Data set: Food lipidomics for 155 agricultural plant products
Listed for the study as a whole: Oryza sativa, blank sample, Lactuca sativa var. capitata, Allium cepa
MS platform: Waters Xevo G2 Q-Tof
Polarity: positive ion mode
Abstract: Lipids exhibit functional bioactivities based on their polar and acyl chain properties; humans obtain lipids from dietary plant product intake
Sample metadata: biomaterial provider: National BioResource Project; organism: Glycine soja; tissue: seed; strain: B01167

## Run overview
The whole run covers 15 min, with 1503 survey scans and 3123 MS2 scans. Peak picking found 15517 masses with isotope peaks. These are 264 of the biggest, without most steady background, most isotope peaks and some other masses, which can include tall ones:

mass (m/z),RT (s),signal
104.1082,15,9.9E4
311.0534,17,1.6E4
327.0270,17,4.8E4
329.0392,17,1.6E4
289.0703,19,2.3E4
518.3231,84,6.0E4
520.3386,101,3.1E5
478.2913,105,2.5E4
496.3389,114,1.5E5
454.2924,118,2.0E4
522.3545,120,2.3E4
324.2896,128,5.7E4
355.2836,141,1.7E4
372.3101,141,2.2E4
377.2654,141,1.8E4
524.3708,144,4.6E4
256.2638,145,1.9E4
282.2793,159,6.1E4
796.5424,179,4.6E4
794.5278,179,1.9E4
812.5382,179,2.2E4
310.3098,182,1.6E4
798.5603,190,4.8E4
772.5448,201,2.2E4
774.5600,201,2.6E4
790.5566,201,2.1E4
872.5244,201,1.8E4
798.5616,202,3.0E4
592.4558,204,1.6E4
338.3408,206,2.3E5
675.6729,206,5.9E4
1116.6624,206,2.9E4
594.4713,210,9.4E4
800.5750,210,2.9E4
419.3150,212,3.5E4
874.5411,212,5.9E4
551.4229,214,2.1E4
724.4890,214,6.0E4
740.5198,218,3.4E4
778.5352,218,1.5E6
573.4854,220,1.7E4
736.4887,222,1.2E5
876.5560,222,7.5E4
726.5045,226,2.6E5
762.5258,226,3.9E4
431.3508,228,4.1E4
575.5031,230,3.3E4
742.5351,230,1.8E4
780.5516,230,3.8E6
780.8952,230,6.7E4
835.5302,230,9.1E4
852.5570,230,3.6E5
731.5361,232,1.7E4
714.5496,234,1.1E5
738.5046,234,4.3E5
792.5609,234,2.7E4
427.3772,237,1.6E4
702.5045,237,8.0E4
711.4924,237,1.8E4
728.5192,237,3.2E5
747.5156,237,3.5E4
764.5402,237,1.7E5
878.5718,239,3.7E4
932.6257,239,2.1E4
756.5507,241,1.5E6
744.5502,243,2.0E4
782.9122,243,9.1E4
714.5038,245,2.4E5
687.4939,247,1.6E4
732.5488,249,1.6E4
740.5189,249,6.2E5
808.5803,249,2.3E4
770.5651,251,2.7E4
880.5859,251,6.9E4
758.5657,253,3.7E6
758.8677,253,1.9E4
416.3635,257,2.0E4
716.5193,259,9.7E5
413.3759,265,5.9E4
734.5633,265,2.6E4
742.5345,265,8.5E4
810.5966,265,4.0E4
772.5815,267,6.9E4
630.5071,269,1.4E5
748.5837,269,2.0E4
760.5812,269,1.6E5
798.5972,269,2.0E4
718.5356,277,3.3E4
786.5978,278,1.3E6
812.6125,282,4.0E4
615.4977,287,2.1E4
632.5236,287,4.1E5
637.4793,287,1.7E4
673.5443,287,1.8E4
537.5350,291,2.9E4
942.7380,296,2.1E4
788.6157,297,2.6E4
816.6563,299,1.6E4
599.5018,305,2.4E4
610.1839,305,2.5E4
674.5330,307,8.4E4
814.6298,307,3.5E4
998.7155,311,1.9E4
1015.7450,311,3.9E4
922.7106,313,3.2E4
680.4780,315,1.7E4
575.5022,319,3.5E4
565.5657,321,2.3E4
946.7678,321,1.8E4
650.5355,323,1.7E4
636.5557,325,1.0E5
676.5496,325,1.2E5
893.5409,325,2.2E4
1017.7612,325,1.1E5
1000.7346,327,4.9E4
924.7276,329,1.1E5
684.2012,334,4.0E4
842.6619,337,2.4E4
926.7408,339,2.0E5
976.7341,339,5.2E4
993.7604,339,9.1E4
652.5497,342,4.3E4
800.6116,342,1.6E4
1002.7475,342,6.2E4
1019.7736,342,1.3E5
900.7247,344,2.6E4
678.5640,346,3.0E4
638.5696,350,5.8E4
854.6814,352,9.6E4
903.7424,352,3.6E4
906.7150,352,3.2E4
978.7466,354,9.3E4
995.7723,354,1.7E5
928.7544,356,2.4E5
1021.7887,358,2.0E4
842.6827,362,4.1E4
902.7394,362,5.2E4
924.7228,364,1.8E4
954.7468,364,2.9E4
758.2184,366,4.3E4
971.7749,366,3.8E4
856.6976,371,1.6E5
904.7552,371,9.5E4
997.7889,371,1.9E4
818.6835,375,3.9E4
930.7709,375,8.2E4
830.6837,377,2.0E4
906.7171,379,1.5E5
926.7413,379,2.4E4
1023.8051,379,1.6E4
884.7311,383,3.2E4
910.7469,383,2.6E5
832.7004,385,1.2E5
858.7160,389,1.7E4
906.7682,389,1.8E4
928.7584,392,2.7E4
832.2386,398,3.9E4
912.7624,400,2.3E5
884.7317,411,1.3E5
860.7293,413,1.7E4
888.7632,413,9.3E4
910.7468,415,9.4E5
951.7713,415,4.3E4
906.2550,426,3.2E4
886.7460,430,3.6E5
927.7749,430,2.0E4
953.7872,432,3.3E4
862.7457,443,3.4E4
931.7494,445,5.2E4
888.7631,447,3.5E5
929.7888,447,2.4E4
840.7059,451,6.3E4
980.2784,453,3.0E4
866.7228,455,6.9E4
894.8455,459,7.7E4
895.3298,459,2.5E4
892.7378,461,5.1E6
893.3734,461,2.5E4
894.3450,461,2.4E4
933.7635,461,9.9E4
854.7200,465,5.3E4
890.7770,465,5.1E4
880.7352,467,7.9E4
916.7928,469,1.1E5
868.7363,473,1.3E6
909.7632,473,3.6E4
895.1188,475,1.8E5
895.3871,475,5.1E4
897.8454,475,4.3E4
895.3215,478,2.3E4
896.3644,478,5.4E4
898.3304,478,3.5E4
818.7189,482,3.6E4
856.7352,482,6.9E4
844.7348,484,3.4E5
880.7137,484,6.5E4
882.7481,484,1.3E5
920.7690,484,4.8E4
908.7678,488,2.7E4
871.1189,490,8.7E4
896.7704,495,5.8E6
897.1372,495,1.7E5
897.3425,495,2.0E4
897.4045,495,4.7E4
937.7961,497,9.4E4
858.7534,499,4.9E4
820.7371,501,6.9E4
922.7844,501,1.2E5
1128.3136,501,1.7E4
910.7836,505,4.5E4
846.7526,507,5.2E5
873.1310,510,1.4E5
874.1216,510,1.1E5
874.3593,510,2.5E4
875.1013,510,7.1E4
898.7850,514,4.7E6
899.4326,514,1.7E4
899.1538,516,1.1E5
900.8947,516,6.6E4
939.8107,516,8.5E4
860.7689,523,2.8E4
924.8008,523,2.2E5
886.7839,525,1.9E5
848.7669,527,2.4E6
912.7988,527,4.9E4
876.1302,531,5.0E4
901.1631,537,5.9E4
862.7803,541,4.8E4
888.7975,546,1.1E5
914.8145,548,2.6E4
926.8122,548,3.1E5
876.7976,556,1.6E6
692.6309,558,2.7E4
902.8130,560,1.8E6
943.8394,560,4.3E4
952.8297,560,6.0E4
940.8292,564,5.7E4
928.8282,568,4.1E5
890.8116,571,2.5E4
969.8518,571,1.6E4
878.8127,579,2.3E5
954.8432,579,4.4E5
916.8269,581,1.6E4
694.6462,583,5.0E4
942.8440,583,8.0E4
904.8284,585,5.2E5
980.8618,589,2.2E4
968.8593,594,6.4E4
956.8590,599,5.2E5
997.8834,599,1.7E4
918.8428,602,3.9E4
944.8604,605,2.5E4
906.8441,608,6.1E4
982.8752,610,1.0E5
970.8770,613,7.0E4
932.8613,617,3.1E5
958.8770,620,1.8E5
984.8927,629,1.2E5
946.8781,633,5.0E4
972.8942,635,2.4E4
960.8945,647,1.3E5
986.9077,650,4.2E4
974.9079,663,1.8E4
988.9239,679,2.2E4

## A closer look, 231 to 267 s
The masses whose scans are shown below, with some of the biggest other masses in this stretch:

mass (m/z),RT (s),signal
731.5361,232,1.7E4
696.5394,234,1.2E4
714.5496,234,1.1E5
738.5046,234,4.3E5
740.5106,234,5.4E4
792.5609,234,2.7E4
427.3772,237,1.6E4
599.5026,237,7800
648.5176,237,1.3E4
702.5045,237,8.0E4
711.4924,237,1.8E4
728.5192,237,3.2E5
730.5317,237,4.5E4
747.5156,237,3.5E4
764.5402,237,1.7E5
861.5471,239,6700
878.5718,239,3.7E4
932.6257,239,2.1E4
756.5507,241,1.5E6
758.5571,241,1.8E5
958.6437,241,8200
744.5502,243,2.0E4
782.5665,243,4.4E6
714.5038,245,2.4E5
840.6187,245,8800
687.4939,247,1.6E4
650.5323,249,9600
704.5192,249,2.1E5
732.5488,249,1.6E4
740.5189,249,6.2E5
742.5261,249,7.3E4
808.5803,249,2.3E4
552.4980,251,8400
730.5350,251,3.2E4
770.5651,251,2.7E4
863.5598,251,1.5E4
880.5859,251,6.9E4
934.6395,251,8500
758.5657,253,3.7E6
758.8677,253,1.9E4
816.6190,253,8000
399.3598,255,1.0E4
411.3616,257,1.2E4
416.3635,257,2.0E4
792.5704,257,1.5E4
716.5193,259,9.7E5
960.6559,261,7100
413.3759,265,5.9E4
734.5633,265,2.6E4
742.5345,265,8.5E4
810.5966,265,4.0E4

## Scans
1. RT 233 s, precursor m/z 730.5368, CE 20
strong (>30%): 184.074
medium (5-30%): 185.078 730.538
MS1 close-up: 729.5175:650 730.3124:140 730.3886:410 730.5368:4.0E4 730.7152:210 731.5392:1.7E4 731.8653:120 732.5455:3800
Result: Likely formula C40H76NO8P ([M+H]+, ion C40H77NO8P+). Likely class: Glycerophospholipids.
Peak formulas, by exact mass: m/z 184.074 C5H15NO4P+; m/z 730.538 C40H77NO8P+ (precursor)

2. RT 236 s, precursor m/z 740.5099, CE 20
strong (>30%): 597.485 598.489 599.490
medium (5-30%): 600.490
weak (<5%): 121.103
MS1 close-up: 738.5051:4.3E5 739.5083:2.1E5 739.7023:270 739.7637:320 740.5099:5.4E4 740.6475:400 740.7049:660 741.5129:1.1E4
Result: Tentatively the lipid PE 36:5 (C41H72NO8P, [M+H]+). What was isolated is the M+2 isotope of that ion.

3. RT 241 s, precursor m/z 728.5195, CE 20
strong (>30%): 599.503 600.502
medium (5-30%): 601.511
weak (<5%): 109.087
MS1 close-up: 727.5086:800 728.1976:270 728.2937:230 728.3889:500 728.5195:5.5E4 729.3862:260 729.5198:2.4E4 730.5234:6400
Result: Best ion formula, uncertain: C40H75NO8P+.
Peak formulas, by exact mass: m/z 600.502 C38H66NO4+

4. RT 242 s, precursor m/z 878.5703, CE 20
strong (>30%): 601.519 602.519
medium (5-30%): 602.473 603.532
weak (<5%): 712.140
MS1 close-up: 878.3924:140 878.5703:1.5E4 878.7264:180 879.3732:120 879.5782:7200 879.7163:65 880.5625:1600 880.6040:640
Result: The ion is C45H85NO13P+.
Peak formulas, by exact mass: m/z 601.519 C39H69O4+; m/z 602.519 C38H68NO4+

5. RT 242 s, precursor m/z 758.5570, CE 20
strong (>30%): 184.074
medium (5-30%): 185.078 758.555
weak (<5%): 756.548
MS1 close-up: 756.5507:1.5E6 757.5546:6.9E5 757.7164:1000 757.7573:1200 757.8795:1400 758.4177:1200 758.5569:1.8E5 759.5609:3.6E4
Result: Likely the lipid PC 34:3 (C42H78NO8P, [M+H]+). What was isolated is the M+2 isotope of that ion.

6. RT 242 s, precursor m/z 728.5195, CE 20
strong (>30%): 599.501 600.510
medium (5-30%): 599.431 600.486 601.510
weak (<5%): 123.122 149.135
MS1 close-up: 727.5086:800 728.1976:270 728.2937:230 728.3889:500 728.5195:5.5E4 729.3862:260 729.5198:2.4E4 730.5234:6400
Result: Best ion formula, uncertain: C40H75NO8P+.
Peak formulas, by exact mass: m/z 600.510 C35H71NO4P+

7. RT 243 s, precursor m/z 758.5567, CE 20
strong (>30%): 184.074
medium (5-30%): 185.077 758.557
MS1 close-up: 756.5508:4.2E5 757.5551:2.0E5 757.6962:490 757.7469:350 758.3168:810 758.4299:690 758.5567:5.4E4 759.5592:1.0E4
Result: Likely the lipid PC 34:3 (C42H78NO8P, [M+H]+). What was isolated is the M+2 isotope of that ion.

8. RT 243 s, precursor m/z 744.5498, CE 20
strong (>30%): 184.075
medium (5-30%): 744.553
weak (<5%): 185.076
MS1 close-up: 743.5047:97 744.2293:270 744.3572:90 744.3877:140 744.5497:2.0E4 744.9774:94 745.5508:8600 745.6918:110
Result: The ion is C41H79NO8P+.
Peak formulas, by exact mass: m/z 184.075 C5H15NO4P+; m/z 744.553 C41H79NO8P+ (precursor)

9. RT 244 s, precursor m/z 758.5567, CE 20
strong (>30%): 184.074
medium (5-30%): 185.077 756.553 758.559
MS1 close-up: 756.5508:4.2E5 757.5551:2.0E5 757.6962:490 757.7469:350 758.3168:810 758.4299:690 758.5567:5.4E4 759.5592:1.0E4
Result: Likely the lipid PC 34:3 (C42H78NO8P, [M+H]+). What was isolated is the M+2 isotope of that ion.

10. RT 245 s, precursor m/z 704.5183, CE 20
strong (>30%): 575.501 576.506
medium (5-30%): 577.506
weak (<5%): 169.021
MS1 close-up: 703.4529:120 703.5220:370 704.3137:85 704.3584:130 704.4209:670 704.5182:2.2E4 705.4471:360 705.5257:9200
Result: Tentatively CCCCCC=CCC=CCCCCCCCC(=O)OC(COC(=O)CCCCCCCCCCCCCCC)COP(=O)(O)OC or a related isomer (C38H71O8P, [M+NH4]+). Likely class: Glycerophospholipids.

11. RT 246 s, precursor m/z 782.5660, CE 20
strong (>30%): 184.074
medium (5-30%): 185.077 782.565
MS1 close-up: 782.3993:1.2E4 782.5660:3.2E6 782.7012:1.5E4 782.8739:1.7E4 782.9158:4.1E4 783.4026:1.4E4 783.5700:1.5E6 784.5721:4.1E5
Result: Likely formula C44H80NO8P ([M+H]+, ion C44H81NO8P+).
Peak formulas, by exact mass: m/z 184.074 C5H15NO4P+; m/z 782.565 C44H81NO8P+ (precursor)

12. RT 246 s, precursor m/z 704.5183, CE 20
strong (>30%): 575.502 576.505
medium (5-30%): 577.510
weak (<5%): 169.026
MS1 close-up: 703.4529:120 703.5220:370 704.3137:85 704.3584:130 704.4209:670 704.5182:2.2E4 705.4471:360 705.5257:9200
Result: Tentatively CCCCCC=CCC=CCCCCCCCC(=O)OC(COC(=O)CCCCCCCCCCCCCCC)COP(=O)(O)OC or a related isomer (C38H71O8P, [M+NH4]+).
Peak formulas, by exact mass: m/z 169.026 C4H10O5P+

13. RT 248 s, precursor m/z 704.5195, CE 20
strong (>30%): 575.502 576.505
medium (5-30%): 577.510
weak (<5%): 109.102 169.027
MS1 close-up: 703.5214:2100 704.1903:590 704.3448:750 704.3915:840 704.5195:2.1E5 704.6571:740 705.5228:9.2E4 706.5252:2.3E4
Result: Tentatively CCCCCC=CCC=CCCCCCCCC(=O)OC(COC(=O)CCCCCCCCCCCCCCC)COP(=O)(O)OC or a related isomer (C38H71O8P, [M+NH4]+).
Peak formulas, by exact mass: m/z 109.102 C8H13+; m/z 169.027 C4H10O5P+

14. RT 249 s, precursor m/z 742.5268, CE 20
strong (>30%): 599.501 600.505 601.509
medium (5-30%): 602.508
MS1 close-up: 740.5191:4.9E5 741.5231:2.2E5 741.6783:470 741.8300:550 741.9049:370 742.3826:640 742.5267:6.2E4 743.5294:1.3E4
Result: Likely the lipid PE 36:4 (C41H74NO8P, [M+H]+). What was isolated is the M+2 isotope of that ion.

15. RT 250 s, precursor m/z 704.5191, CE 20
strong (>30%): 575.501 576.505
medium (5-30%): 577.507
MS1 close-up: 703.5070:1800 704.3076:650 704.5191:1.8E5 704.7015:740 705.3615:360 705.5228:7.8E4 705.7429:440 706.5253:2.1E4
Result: Tentatively CCCCCC=CCC=CCCCCCCCC(=O)OC(COC(=O)CCCCCCCCCCCCCCC)COP(=O)(O)OC or a related isomer (C38H71O8P, [M+NH4]+). Likely class: Glycerophospholipids.

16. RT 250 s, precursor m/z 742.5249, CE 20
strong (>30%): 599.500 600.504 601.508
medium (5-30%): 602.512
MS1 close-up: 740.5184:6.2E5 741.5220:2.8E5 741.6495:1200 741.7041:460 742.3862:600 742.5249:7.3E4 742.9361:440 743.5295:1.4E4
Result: Likely the lipid PE 36:4 (C41H74NO8P, [M+H]+). What was isolated is the M+2 isotope of that ion.

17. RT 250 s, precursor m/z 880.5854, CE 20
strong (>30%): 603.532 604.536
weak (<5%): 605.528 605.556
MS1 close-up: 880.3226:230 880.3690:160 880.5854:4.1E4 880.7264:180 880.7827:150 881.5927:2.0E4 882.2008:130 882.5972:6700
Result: Best ion formula, uncertain: C45H87NO13P+. A better scan would help confirm this.
Peak formulas, by exact mass: m/z 605.556 C39H73O4+

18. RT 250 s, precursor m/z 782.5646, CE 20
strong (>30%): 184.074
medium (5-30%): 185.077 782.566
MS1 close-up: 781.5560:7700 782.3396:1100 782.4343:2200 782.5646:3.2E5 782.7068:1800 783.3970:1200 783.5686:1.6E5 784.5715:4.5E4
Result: Likely formula C44H80NO8P ([M+H]+, ion C44H81NO8P+).
Peak formulas, by exact mass: m/z 184.074 C5H15NO4P+; m/z 782.566 C44H81NO8P+ (precursor)

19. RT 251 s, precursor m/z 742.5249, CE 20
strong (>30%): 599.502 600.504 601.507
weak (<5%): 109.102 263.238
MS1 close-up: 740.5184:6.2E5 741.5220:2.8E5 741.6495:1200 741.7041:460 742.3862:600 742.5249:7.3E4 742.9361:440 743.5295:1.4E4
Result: Likely the lipid PE 36:4 (C41H74NO8P, [M+H]+). What was isolated is the M+2 isotope of that ion.

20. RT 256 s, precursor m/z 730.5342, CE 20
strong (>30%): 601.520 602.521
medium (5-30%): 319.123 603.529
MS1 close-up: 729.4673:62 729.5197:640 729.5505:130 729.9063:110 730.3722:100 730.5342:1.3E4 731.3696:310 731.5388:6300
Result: The ion is C40H77NO8P+.
Peak formulas, by exact mass: m/z 601.520 C39H69O4+

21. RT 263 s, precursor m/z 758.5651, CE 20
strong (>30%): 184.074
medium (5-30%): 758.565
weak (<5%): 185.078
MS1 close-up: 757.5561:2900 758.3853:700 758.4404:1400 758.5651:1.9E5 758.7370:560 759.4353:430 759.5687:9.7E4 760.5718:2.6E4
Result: Tentatively the lipid PC 34:2 (C42H80NO8P, [M+H]+).
Peak formulas, by exact mass: m/z 184.074 C5H15NO4P+; m/z 758.565 C42H81NO8P+ (precursor)

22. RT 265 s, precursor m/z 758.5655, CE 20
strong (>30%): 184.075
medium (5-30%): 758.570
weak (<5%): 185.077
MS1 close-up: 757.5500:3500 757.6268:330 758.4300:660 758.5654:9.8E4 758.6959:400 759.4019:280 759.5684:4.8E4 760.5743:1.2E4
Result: Likely formula C42H80NO8P ([M+H]+, ion C42H81NO8P+). Likely class: Glycerophospholipids.
Peak formulas, by exact mass: m/z 184.075 C5H15NO4P+; m/z 758.570 C42H81NO8P+ (precursor)

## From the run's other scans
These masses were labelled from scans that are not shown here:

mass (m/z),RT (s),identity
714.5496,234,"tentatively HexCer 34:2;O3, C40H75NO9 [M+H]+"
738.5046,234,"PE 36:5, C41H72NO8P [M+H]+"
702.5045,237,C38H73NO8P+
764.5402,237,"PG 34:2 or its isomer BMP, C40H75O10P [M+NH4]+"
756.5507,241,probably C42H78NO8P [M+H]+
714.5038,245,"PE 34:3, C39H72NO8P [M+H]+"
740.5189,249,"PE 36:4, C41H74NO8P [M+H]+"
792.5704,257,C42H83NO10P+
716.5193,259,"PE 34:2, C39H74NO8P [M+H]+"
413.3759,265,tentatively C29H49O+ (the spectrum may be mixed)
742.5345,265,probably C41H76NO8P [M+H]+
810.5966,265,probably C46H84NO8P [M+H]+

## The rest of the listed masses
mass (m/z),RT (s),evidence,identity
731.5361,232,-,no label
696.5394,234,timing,probably [M+H-H2O]+ of the molecule that gives 714.5496 (tentatively HexCer 34:2;O3)
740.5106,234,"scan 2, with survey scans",probably an isotope peak of 738.5046
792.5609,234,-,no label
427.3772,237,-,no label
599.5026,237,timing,probably an in-source fragment of the molecule that gives 728.5192 (tentatively C40H75NO8P+)
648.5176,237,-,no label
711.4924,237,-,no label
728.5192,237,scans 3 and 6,tentatively C40H75NO8P+
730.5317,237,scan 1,probably C40H76NO8P [M+H]+
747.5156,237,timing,probably [M+H]+ of the molecule that gives 764.5402 (PG 34:2 or its isomer BMP)
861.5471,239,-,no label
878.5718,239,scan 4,C45H85NO13P+
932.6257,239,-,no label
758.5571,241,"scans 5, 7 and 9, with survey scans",probably an isotope peak of 756.5507
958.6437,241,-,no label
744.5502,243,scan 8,C41H79NO8P+
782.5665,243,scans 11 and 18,probably C44H80NO8P [M+H]+
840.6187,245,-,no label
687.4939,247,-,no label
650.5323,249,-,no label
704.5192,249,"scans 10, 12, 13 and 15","tentatively CCCCCC=CCC=CCCCCCCCC(=O)OC(COC(=O)CCCCCCCCCCCCCCC)COP(=O)(O)OC or an isomer, C38H71O8P [M+NH4]+"
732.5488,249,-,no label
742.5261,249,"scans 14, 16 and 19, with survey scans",probably an isotope peak of 740.5189
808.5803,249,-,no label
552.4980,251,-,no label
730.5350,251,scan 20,C40H77NO8P+
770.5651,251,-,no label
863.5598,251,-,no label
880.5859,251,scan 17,tentatively C45H87NO13P+
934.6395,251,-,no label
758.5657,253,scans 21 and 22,"tentatively PC 34:2, C42H80NO8P [M+H]+"
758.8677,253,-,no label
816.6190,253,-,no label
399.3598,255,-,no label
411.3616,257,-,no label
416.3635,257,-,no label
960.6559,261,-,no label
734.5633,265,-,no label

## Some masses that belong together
- At 234 s, 2 masses probably come from one molecule, tentatively HexCer 34:2;O3 (C40H75NO9): 714.5496 [M+H]+ and 696.5394 [M+H-H2O]+.
- At 237 s, 2 masses probably come from one molecule, PG 34:2 or its isomer BMP (C40H75O10P): 764.5402 [M+NH4]+ and 747.5156 [M+H]+.